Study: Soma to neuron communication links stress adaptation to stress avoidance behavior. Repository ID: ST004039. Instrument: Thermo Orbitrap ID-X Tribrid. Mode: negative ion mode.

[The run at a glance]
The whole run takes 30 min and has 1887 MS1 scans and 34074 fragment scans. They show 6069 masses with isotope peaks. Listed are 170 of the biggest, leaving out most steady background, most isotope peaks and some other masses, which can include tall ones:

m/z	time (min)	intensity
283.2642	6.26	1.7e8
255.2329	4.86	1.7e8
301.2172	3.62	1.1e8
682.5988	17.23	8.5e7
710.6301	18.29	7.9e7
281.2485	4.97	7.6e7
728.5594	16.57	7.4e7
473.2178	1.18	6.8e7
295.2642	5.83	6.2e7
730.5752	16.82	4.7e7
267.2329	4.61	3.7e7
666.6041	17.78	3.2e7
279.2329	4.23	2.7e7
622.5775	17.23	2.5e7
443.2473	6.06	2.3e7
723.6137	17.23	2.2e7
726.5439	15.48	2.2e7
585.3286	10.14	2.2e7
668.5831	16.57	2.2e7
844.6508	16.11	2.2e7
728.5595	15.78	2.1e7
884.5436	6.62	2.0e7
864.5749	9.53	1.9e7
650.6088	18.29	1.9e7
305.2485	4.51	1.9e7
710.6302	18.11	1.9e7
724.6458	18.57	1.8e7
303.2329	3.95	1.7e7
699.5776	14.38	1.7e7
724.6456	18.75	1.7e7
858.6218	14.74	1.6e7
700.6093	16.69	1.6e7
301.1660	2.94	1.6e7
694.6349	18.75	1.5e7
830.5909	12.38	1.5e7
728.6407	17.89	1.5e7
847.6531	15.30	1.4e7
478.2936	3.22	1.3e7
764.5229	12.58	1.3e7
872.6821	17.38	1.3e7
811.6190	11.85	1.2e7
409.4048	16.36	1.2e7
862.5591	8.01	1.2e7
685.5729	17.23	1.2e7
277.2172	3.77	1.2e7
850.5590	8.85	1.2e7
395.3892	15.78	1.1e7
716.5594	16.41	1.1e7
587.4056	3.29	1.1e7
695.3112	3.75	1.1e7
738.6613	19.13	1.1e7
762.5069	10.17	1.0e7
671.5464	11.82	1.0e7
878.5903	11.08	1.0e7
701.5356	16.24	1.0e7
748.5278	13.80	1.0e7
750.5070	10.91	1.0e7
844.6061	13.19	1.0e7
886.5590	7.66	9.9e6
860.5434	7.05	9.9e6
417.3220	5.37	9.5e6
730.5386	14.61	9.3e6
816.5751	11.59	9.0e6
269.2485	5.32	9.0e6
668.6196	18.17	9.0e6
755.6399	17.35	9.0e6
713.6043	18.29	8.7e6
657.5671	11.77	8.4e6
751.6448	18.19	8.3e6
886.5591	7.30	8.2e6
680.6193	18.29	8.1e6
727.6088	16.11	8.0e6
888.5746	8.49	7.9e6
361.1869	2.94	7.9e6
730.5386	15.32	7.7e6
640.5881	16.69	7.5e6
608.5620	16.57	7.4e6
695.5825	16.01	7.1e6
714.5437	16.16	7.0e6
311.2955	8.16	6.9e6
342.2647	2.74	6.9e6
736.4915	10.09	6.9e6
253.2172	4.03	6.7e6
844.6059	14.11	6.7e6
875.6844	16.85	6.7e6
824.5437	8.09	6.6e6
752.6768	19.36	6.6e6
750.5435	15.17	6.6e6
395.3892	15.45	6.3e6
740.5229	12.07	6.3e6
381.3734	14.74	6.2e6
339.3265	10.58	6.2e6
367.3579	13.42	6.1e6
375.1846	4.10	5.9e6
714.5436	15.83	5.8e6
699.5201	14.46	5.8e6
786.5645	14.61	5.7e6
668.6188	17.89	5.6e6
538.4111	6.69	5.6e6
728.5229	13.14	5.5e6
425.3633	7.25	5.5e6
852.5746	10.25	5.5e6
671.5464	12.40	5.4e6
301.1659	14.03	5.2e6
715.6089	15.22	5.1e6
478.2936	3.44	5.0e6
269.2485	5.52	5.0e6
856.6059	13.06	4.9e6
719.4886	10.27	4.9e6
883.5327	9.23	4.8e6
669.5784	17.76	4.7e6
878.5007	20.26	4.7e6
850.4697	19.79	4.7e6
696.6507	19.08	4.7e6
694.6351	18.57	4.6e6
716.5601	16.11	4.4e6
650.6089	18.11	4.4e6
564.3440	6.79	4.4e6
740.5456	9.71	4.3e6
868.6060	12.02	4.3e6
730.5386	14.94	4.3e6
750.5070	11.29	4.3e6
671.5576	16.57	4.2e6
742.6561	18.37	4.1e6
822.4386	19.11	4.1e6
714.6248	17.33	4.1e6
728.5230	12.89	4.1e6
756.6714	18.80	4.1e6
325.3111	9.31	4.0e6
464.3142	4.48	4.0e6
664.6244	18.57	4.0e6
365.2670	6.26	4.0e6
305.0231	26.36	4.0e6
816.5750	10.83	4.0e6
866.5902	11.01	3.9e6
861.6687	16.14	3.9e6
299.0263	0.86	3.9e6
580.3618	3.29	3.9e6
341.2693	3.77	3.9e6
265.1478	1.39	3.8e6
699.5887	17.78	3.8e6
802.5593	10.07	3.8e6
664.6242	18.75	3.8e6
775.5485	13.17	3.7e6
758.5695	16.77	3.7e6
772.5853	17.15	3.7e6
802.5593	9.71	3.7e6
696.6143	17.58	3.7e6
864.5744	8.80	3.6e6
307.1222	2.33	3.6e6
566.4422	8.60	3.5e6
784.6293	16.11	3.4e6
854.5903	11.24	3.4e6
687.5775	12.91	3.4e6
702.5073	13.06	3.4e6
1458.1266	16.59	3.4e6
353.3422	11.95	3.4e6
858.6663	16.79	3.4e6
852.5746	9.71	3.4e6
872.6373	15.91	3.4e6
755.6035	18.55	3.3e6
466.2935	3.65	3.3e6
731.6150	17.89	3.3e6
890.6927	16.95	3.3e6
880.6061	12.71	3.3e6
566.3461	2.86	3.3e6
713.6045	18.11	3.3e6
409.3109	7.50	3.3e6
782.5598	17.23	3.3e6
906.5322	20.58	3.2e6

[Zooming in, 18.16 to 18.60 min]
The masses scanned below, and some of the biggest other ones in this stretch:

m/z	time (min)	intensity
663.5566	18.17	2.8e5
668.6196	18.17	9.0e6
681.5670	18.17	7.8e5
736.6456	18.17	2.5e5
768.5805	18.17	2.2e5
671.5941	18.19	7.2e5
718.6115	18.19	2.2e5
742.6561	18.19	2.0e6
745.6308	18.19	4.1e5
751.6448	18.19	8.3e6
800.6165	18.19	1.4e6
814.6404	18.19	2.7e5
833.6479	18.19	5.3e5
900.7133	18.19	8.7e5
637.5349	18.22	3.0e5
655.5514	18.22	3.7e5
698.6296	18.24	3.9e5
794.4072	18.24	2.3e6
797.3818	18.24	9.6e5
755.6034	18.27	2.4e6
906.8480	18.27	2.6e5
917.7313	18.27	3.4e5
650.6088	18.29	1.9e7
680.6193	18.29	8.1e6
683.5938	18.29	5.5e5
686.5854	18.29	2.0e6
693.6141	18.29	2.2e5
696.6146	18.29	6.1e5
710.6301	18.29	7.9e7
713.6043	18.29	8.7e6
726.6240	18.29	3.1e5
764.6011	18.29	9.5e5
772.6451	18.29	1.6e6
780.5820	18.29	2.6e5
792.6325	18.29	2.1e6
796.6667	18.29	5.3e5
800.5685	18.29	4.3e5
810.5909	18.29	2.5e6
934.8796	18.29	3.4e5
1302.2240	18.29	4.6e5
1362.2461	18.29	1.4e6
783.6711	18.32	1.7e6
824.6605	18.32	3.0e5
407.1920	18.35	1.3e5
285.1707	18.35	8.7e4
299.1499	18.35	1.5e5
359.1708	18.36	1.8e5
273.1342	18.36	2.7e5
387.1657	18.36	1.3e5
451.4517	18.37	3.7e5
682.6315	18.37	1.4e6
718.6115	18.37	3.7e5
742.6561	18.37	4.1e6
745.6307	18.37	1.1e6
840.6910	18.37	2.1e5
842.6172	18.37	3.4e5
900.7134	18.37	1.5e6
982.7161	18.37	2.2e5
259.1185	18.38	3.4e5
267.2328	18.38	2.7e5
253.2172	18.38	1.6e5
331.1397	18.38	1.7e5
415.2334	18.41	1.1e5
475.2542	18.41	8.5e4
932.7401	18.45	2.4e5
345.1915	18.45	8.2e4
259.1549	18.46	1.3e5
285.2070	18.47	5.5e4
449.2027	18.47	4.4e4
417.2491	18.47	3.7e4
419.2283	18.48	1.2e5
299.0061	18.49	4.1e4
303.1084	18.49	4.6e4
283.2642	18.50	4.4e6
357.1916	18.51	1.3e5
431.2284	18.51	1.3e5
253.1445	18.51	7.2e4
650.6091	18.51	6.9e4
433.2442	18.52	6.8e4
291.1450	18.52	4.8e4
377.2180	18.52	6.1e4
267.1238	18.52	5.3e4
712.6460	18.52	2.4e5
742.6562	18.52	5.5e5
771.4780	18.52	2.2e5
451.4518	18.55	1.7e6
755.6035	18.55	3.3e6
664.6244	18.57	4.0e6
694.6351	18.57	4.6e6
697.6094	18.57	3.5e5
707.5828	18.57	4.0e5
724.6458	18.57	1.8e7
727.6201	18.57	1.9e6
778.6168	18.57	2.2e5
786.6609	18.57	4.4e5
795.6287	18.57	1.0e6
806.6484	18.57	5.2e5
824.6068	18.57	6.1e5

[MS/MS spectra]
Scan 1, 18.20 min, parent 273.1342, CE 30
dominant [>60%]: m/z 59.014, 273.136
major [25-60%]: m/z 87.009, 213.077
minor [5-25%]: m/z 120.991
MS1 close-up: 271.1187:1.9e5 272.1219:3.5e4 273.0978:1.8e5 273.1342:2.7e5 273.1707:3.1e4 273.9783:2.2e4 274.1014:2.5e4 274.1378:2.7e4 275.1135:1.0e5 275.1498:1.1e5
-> Composition C13H21O6-; not identified further.
Peaks:
- 273.136 C13H21O6- precursor
- 213.077 C10H13O5-
- 87.009 C3H3O3-
- 59.014 C2H3O2-

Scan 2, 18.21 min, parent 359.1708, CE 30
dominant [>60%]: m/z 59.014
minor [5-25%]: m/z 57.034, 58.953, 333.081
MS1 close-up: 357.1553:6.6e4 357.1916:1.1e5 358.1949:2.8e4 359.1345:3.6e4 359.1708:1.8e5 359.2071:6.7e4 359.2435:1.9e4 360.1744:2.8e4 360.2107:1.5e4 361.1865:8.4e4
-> Composition C17H27O8-; not identified further.
Peaks:
- 59.014 C2H3O2-
- 57.034 C3H5O-

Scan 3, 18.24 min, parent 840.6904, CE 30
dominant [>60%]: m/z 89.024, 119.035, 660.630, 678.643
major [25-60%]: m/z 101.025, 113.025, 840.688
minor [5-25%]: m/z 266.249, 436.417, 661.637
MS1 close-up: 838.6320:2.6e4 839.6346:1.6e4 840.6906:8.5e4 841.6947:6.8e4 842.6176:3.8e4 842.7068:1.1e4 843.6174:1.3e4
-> C49H94NO9-; most likely C49H95NO9 as [M-H]-. No structure assigned.
Peaks:
- 840.688 C49H94NO9- precursor
- 660.630 C43H82NO3-
- 436.417 C28H54NO2-
- 266.249 C17H32NO-
- 119.035 C4H7O4-
- 113.025 C5H5O3-
- 101.025 C4H5O3-
- 89.024 C3H5O3-

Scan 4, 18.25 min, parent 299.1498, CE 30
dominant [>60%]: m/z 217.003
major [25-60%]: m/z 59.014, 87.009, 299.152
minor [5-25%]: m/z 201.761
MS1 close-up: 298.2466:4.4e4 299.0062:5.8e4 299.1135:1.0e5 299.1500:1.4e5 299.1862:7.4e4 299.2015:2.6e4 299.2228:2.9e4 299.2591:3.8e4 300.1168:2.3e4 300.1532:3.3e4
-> Composition C15H23O6-; not identified further. Another ion of the same compound would help confirm this. The spectrum may be mixed.

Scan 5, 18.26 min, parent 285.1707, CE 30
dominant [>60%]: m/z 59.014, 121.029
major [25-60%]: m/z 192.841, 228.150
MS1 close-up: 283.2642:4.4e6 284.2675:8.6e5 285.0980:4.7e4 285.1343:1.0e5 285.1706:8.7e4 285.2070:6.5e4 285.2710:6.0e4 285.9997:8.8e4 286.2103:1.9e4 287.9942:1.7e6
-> Tentative composition C15H25O5-. The spectrum may be mixed.
Peaks:
- 121.029 C7H5O2-
- 59.014 C2H3O2-

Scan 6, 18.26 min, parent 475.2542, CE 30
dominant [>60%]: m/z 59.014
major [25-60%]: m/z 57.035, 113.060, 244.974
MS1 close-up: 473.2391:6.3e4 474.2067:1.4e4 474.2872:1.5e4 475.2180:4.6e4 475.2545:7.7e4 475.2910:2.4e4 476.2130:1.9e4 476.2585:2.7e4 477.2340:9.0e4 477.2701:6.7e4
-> Tentative composition C23H39O10-. Another ion of the same compound would help confirm this.
Peaks:
- 113.060 C6H9O2-
- 59.014 C2H3O2-
- 57.035 C3H5O-

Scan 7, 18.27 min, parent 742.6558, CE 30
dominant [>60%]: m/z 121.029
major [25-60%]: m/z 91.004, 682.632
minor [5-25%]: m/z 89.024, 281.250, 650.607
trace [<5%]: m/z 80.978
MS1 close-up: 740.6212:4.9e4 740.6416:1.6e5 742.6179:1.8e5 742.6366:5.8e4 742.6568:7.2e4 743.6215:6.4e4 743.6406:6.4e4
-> Lipid Cer 42:0;O4 (C42H85NO5, [M+CH3COO]-); chains and positions are not fixed.
Peaks:
- 121.029 C7H5O2-
- 91.004 C2H3O4-
- 89.024 C3H5O3-

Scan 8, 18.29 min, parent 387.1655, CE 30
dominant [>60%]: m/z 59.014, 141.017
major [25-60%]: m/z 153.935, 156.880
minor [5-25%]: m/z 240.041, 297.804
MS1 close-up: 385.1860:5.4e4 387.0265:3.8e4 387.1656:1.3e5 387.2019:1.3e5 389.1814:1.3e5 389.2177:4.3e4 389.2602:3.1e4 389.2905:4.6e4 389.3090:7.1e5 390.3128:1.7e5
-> Tentative composition C18H27O9-. Much of the strong signal is not assigned to this ion. The spectrum may be mixed.

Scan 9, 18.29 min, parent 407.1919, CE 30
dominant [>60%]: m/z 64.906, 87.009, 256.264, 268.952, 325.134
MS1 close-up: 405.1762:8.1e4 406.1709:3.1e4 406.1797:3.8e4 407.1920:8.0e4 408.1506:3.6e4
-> Tentative composition C18H31O10-. Much of the strong signal is not assigned to this ion.

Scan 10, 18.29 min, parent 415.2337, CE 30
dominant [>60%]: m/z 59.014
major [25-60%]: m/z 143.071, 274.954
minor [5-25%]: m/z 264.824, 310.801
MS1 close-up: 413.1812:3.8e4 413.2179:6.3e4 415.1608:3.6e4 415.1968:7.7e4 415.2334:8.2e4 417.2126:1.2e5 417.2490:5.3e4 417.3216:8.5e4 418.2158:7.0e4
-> Composition C21H35O8-; not identified further. This scan alone may not settle the call. The spectrum may be mixed.
Peaks:
- 143.071 C7H11O3-
- 59.014 C2H3O2-

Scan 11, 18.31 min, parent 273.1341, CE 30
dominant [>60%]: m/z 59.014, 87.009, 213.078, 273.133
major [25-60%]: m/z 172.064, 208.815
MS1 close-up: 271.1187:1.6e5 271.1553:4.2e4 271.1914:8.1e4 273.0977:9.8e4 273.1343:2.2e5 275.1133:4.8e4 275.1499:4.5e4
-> Tentative composition C13H21O6-.
Peaks:
- 273.133 C13H21O6- precursor
- 213.078 C10H13O5-
- 87.009 C3H3O3-
- 59.014 C2H3O2-

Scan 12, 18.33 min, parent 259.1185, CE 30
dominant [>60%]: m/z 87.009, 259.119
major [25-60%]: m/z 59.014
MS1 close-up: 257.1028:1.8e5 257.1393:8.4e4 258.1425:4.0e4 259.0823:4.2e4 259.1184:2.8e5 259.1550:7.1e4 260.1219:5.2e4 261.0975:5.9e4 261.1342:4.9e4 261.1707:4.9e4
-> Composition C12H19O6-; not identified further.
Peaks:
- 259.119 C12H19O6- precursor
- 87.009 C3H3O3-
- 59.014 C2H3O2-

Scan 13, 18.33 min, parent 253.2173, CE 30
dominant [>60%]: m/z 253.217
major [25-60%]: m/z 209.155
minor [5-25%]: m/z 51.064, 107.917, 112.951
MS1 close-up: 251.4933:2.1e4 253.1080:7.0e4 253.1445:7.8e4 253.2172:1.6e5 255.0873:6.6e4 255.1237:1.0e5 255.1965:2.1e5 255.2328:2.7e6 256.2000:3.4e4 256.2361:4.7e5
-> Tentative composition C16H29O2-. May be an in-source fragment.

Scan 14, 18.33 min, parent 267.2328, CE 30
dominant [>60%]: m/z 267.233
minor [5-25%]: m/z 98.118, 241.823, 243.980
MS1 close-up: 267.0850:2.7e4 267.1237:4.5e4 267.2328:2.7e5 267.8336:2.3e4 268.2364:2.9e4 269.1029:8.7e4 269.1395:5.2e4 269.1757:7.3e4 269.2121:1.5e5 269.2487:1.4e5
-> Composition C17H31O2-; not identified further. May be an in-source fragment.

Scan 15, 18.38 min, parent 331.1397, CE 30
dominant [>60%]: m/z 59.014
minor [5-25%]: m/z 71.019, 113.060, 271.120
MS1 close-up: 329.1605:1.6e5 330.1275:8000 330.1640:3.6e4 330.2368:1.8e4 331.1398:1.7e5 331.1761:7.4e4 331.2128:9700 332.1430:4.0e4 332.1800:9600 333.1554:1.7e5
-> Composition C15H23O8-; not identified further.
Peaks:
- 113.060 C6H9O2-
- 59.014 C2H3O2-

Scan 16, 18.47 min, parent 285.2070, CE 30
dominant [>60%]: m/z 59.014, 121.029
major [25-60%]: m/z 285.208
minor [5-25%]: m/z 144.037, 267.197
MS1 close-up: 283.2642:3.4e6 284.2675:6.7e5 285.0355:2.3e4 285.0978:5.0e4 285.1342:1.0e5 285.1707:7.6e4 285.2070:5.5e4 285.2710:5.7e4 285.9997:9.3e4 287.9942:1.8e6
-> Composition C16H29O4-; not identified further.
Peaks:
- 285.208 C16H29O4- precursor
- 267.197 C16H27O3-
- 121.029 C7H5O2-
- 59.014 C2H3O2-

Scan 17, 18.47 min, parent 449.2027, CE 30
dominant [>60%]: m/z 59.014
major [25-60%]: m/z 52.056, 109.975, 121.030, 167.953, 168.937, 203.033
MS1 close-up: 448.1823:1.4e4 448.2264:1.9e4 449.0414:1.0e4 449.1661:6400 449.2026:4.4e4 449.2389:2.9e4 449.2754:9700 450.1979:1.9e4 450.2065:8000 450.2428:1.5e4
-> Tentative composition C20H33O11-. Another ion of the same compound would help confirm this. The spectrum may be mixed.

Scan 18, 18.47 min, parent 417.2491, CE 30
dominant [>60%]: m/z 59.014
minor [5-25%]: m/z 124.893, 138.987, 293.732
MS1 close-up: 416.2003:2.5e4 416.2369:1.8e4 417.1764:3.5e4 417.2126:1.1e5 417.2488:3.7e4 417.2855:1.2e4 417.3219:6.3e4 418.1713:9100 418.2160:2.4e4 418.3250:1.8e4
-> Tentative composition C21H37O8-. The spectrum may be mixed.
Peaks:
- 59.014 C2H3O2-

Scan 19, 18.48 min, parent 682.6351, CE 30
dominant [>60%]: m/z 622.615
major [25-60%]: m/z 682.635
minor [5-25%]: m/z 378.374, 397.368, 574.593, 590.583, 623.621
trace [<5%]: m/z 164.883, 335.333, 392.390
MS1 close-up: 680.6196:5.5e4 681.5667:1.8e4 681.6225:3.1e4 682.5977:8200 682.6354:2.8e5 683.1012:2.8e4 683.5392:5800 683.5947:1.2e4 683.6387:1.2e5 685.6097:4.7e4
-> Composition C42H84NO5-; not identified further.
Peaks:
- 682.635 C42H84NO5- precursor
- 622.615 C40H80NO3-
- 574.593 C39H76NO-
- 397.368 C25H49O3-
- 392.390 C26H50NO-
- 378.374 C25H48NO-

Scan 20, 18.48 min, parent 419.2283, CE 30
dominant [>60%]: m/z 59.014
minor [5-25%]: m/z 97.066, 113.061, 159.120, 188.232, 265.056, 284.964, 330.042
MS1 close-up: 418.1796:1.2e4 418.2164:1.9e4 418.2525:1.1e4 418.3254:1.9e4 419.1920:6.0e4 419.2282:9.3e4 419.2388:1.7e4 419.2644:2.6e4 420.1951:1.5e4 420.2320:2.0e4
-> Composition C20H35O9-; not identified further. This scan alone may not settle the call. The spectrum may be mixed.
Peaks:
- 265.056 C9H13O9-
- 113.061 C6H9O2-
- 97.066 C6H9O-
- 59.014 C2H3O2-

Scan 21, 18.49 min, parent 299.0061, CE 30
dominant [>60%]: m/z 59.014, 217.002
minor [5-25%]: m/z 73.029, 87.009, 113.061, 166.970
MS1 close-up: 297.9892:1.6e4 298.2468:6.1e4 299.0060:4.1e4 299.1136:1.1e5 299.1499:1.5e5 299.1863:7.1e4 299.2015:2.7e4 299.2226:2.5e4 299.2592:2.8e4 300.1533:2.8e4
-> Unassigned. The spectrum may be mixed.

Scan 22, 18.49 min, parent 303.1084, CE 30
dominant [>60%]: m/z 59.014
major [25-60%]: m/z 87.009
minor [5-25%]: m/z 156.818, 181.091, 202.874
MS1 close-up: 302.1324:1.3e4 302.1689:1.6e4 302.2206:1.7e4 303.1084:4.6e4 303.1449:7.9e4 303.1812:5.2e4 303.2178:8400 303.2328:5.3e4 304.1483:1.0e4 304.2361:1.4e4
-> Tentative composition C13H19O8-. The spectrum may be mixed.
Peaks:
- 87.009 C3H3O3-
- 59.014 C2H3O2-

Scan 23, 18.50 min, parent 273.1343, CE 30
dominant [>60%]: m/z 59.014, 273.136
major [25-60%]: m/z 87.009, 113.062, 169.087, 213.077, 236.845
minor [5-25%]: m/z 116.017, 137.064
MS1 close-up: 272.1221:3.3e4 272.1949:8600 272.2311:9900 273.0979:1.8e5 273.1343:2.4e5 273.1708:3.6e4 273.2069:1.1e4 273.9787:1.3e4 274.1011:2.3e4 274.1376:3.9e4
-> Composition C13H21O6-; not identified further.
Peaks:
- 273.136 C13H21O6- precursor
- 213.077 C10H13O5-
- 169.087 C9H13O3-
- 113.062 C6H9O2-
- 87.009 C3H3O3-
- 59.014 C2H3O2-

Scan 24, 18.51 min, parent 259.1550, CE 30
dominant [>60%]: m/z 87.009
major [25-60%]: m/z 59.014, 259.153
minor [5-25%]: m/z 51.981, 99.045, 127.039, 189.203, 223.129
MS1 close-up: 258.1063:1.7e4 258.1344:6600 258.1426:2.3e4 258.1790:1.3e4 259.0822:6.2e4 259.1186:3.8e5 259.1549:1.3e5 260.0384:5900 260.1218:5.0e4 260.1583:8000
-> Composition C13H23O5-; not identified further.
Peaks:
- 259.153 C13H23O5- precursor
- 99.045 C5H7O2-
- 87.009 C3H3O3-
- 59.014 C2H3O2-

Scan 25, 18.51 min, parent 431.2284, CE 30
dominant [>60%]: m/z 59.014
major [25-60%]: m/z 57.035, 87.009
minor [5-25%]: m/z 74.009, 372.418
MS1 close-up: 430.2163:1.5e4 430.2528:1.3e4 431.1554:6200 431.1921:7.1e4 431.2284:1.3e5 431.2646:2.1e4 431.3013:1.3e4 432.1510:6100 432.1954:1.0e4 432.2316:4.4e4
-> Composition C21H35O9-; not identified further.
Peaks:
- 87.009 C3H3O3-
- 59.014 C2H3O2-
- 57.035 C3H5O-

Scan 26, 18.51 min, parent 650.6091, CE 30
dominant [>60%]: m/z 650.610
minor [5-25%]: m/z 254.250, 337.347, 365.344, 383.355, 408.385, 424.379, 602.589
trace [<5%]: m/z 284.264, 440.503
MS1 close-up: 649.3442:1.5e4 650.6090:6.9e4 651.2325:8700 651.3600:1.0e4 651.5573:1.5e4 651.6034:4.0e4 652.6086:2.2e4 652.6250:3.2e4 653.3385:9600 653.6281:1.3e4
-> C41H80NO4-; most likely C41H81NO4 as [M-H]-. No structure assigned.
Peaks:
- 650.610 C41H80NO4- precursor
- 602.589 C40H76NO2-
- 424.379 C26H50NO3-
- 408.385 C26H50NO2-
- 337.347 C23H45O-

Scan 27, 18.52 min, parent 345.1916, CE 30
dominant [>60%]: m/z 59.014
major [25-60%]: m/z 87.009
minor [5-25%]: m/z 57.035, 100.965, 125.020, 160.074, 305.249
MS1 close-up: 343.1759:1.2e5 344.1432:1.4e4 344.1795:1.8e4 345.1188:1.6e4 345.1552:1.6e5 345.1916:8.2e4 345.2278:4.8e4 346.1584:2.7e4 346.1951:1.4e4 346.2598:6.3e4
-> Composition C17H29O7-; not identified further.
Peaks:
- 87.009 C3H3O3-
- 59.014 C2H3O2-
- 57.035 C3H5O-

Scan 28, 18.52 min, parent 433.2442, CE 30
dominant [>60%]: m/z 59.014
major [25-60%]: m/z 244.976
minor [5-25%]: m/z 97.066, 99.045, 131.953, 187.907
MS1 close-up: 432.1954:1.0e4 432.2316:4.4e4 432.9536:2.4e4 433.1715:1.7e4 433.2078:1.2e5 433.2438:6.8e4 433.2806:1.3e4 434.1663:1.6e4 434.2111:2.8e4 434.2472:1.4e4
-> Unknown. The spectrum may be mixed.

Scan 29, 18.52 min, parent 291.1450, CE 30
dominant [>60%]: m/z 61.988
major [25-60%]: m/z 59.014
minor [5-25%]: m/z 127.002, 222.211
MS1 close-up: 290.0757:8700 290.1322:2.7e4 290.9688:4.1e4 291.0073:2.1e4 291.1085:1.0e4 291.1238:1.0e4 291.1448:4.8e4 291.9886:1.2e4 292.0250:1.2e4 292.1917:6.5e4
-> Tentative composition C13H23O7-. Another ion of the same compound would help confirm this. Much of the strong signal is not assigned to this ion. The spectrum may be mixed.

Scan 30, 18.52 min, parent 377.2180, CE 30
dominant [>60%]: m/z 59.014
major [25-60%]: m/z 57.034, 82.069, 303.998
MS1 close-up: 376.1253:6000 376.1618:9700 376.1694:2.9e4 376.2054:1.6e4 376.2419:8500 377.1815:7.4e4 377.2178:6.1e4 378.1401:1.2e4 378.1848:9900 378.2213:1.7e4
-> Tentative composition C18H33O8-. Another ion of the same compound would help confirm this. The spectrum may be mixed.
Peaks:
- 59.014 C2H3O2-
- 57.034 C3H5O-

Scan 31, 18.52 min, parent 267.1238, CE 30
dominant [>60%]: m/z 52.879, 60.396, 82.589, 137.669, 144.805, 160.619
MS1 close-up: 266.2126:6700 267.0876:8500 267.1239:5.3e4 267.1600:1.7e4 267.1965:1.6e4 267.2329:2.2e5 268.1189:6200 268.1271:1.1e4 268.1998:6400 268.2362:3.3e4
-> Tentative composition C14H19O5-. Another ion of the same compound would help confirm this. The spectrum may be mixed.

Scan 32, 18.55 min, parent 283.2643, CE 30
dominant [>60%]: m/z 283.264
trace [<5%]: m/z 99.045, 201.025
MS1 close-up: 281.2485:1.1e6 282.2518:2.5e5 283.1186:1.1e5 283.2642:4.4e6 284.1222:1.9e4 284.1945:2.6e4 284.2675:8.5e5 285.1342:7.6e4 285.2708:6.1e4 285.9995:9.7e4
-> Tentative composition C18H35O2-. This scan alone may not settle the call.

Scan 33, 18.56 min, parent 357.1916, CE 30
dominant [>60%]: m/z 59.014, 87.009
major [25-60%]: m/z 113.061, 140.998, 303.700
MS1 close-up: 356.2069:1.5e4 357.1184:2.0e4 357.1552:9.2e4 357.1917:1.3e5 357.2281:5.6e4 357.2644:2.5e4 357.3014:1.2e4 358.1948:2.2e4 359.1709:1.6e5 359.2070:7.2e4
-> Composition C18H29O7-; not identified further.
Peaks:
- 113.061 C6H9O2-
- 87.009 C3H3O3-
- 59.014 C2H3O2-

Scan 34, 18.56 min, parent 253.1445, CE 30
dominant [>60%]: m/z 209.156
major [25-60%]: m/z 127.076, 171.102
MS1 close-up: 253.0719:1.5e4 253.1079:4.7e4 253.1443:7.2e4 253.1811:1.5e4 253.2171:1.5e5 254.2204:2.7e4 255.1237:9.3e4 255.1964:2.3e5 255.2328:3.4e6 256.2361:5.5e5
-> Tentative composition C14H21O4-. The spectrum may be mixed.
Peaks:
- 209.156 C13H21O2-
- 171.102 C9H15O3-
- 127.076 C7H11O2-

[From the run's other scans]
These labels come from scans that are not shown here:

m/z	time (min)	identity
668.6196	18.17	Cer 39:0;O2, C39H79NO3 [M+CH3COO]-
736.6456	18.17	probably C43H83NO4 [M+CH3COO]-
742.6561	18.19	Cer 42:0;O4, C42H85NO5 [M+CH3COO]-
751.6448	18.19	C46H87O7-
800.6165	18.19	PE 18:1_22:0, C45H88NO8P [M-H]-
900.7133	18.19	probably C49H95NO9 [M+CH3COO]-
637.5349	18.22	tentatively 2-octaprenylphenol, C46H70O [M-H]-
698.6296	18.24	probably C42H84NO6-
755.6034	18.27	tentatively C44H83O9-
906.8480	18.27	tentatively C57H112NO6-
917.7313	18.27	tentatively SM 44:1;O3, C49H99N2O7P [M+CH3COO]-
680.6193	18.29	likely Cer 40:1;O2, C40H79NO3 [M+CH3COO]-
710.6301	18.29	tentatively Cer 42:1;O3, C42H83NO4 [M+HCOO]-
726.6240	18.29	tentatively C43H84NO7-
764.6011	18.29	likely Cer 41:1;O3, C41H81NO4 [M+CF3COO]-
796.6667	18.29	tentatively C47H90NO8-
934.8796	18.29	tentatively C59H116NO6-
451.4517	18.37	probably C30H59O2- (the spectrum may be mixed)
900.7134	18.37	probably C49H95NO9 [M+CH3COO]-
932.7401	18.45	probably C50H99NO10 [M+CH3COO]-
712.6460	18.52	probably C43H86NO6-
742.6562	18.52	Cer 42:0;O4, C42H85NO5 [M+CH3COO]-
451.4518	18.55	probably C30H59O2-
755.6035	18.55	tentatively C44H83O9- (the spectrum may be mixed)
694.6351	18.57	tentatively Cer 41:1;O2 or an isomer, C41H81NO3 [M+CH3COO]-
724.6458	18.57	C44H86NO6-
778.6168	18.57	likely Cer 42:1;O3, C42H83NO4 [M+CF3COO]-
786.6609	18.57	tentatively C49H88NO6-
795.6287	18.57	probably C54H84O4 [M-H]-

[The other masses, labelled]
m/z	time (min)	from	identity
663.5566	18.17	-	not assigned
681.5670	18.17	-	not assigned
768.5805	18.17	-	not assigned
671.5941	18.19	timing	probably [M+NO3]- of the molecule that gives 668.6196 (Cer 39:0;O2)
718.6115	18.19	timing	probably [M+Cl]- of the molecule that gives 742.6561 (Cer 42:0;O4)
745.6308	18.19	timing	probably [M+NO3]- of the molecule that gives 742.6561 (Cer 42:0;O4)
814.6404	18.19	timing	probably [M+NO3]- of the molecule that gives 751.6448 (C46H88O7)
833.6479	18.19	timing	probably [M-H+CH3COONa]- of the molecule that gives 751.6448 (C46H88O7)
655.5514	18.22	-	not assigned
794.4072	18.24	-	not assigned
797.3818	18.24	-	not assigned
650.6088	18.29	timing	probably [M-H]- of the molecule that gives 764.6011 (likely Cer 41:1;O3)
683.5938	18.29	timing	probably [M+NO3]- of the molecule that gives 680.6193 (likely Cer 40:1;O2)
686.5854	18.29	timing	probably [M+Cl]- of the molecule that gives 764.6011 (likely Cer 41:1;O3)
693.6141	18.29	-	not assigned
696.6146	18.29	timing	probably [M+HCOO]- of the molecule that gives 764.6011 (likely Cer 41:1;O3)
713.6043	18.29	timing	probably [M+NO3]- of the molecule that gives 764.6011 (likely Cer 41:1;O3)
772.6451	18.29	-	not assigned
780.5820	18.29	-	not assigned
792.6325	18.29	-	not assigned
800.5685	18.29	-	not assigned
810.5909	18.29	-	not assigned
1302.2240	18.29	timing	probably [2M-H]- of the molecule that gives 764.6011 (likely Cer 41:1;O3)
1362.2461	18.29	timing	probably [2M-H]- of the molecule that gives 726.6240 (tentatively C42H83NO5)
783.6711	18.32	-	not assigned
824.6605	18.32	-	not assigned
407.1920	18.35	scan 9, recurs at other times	tentatively C18H31O10- (the spectrum may be mixed) (perhaps background, or a peak's tail)
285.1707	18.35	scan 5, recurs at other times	tentatively C15H25O5- (the spectrum may be mixed) (perhaps background, or a peak's tail)
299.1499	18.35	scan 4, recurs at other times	probably C15H23O6- (the spectrum may be mixed) (perhaps background, or a peak's tail)
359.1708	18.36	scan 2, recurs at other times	C17H27O8- (perhaps background, or a peak's tail)
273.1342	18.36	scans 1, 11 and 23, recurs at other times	C13H21O6- (perhaps background, or a peak's tail)
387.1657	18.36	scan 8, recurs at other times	tentatively C18H27O9- (the spectrum may be mixed) (perhaps background, or a peak's tail)
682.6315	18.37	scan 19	C42H84NO5-
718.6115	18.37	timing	probably [M+Cl]- of the molecule that gives 742.6561 (Cer 42:0;O4)
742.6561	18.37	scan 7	Cer 42:0;O4, C42H85NO5 [M+CH3COO]-
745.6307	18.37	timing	probably [M+NO3]- of the molecule that gives 742.6561 (Cer 42:0;O4)
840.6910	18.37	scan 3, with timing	probably [M-H]- of the molecule that gives 900.7134 (C49H95NO9)
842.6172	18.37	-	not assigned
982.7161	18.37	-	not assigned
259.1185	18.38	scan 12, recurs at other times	C12H19O6- (perhaps background, or a peak's tail)
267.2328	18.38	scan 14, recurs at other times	probably C17H31O2- (perhaps background, or a peak's tail)
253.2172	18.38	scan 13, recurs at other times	tentatively C16H29O2- (perhaps background, or a peak's tail)
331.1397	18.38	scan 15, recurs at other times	C15H23O8- (perhaps background, or a peak's tail)
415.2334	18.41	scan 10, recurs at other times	probably C21H35O8- (the spectrum may be mixed) (perhaps background, or a peak's tail)
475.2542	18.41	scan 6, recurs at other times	tentatively C23H39O10- (perhaps background, or a peak's tail)
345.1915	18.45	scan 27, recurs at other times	C17H29O7- (perhaps background, or a peak's tail)
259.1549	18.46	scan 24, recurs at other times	C13H23O5- (perhaps background, or a peak's tail)
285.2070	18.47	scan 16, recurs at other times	C16H29O4- (perhaps background, or a peak's tail)
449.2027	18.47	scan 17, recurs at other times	tentatively C20H33O11- (the spectrum may be mixed) (perhaps background, or a peak's tail)
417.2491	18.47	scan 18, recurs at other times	tentatively C21H37O8- (the spectrum may be mixed) (perhaps background, or a peak's tail)
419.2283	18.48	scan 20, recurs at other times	probably C20H35O9- (the spectrum may be mixed) (perhaps background, or a peak's tail)
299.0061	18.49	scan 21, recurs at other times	not assigned (perhaps background, or a peak's tail)
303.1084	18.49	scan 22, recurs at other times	tentatively C13H19O8- (the spectrum may be mixed) (perhaps background, or a peak's tail)
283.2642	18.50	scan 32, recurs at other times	tentatively C18H35O2- (perhaps background, or a peak's tail)
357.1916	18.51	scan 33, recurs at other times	C18H29O7- (perhaps background, or a peak's tail)
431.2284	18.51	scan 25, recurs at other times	C21H35O9- (perhaps background, or a peak's tail)
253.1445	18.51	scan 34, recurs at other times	tentatively C14H21O4- (the spectrum may be mixed) (perhaps background, or a peak's tail)
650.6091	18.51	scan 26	probably C41H81NO4 [M-H]-
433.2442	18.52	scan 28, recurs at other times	not assigned (perhaps background, or a peak's tail)
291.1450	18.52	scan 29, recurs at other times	tentatively C13H23O7- (the spectrum may be mixed) (perhaps background, or a peak's tail)
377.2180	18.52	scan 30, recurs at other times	tentatively C18H33O8- (the spectrum may be mixed) (perhaps background, or a peak's tail)
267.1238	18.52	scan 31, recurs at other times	tentatively C14H19O5- (the spectrum may be mixed) (perhaps background, or a peak's tail)
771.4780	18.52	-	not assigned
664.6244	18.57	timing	probably [M-H]- of the molecule that gives 778.6168 (likely Cer 42:1;O3)
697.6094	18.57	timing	probably [M+NO3]- of the molecule that gives 694.6351 (tentatively Cer 41:1;O2 or an isomer)
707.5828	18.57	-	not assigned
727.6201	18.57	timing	probably [M+NO3]- of the molecule that gives 778.6168 (likely Cer 42:1;O3)
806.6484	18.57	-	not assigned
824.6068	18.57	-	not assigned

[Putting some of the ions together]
- At 18.17 min, 2 masses probably come from one molecule, Cer 39:0;O2 (C39H79NO3): 668.6196 [M+CH3COO]- and 671.5941 [M+NO3]-.
- At 18.19 min, 3 masses probably come from one molecule, Cer 42:0;O4 (C42H85NO5): 742.6561 [M+CH3COO]-, 718.6115 [M+Cl]- and 745.6308 [M+NO3]-.
- At 18.19 min, 3 masses probably come from one molecule, C46H88O7: 751.6448 [M-H]-, 814.6404 [M+NO3]- and 833.6479 [M-H+CH3COONa]-.
- At 18.29 min, 2 masses probably come from one molecule, likely Cer 40:1;O2 (C40H79NO3): 680.6193 [M+CH3COO]- and 683.5938 [M+NO3]-.
- At 18.29 min, 6 masses probably come from one molecule, likely Cer 41:1;O3 (C41H81NO4): 764.6011 [M+CF3COO]-, 650.6088 [M-H]-, 696.6146 [M+HCOO]-, 686.5854 [M+Cl]-, 713.6043 [M+NO3]- and 1302.2240 [2M-H]-.
- At 18.29 min, 2 masses probably come from one molecule, C42H83NO5: 726.6240 [M+HCOO]- and 1362.2461 [2M-H]-.
- At 18.37 min, 3 masses probably come from one molecule, Cer 42:0;O4 (C42H85NO5): 742.6561 [M+CH3COO]-, 718.6115 [M+Cl]- and 745.6307 [M+NO3]-.
- At 18.37 min, 2 masses probably come from one molecule, C49H95NO9: 900.7134 [M+CH3COO]- and 840.6910 [M-H]-.
- At 18.57 min, 3 masses probably come from one molecule, likely Cer 42:1;O3 (C42H83NO4): 778.6168 [M+CF3COO]-, 664.6244 [M-H]- and 727.6201 [M+NO3]-.
- At 18.57 min, 2 masses probably come from one molecule, tentatively Cer 41:1;O2 or an isomer (C41H81NO3): 694.6351 [M+CH3COO]- and 697.6094 [M+NO3]-.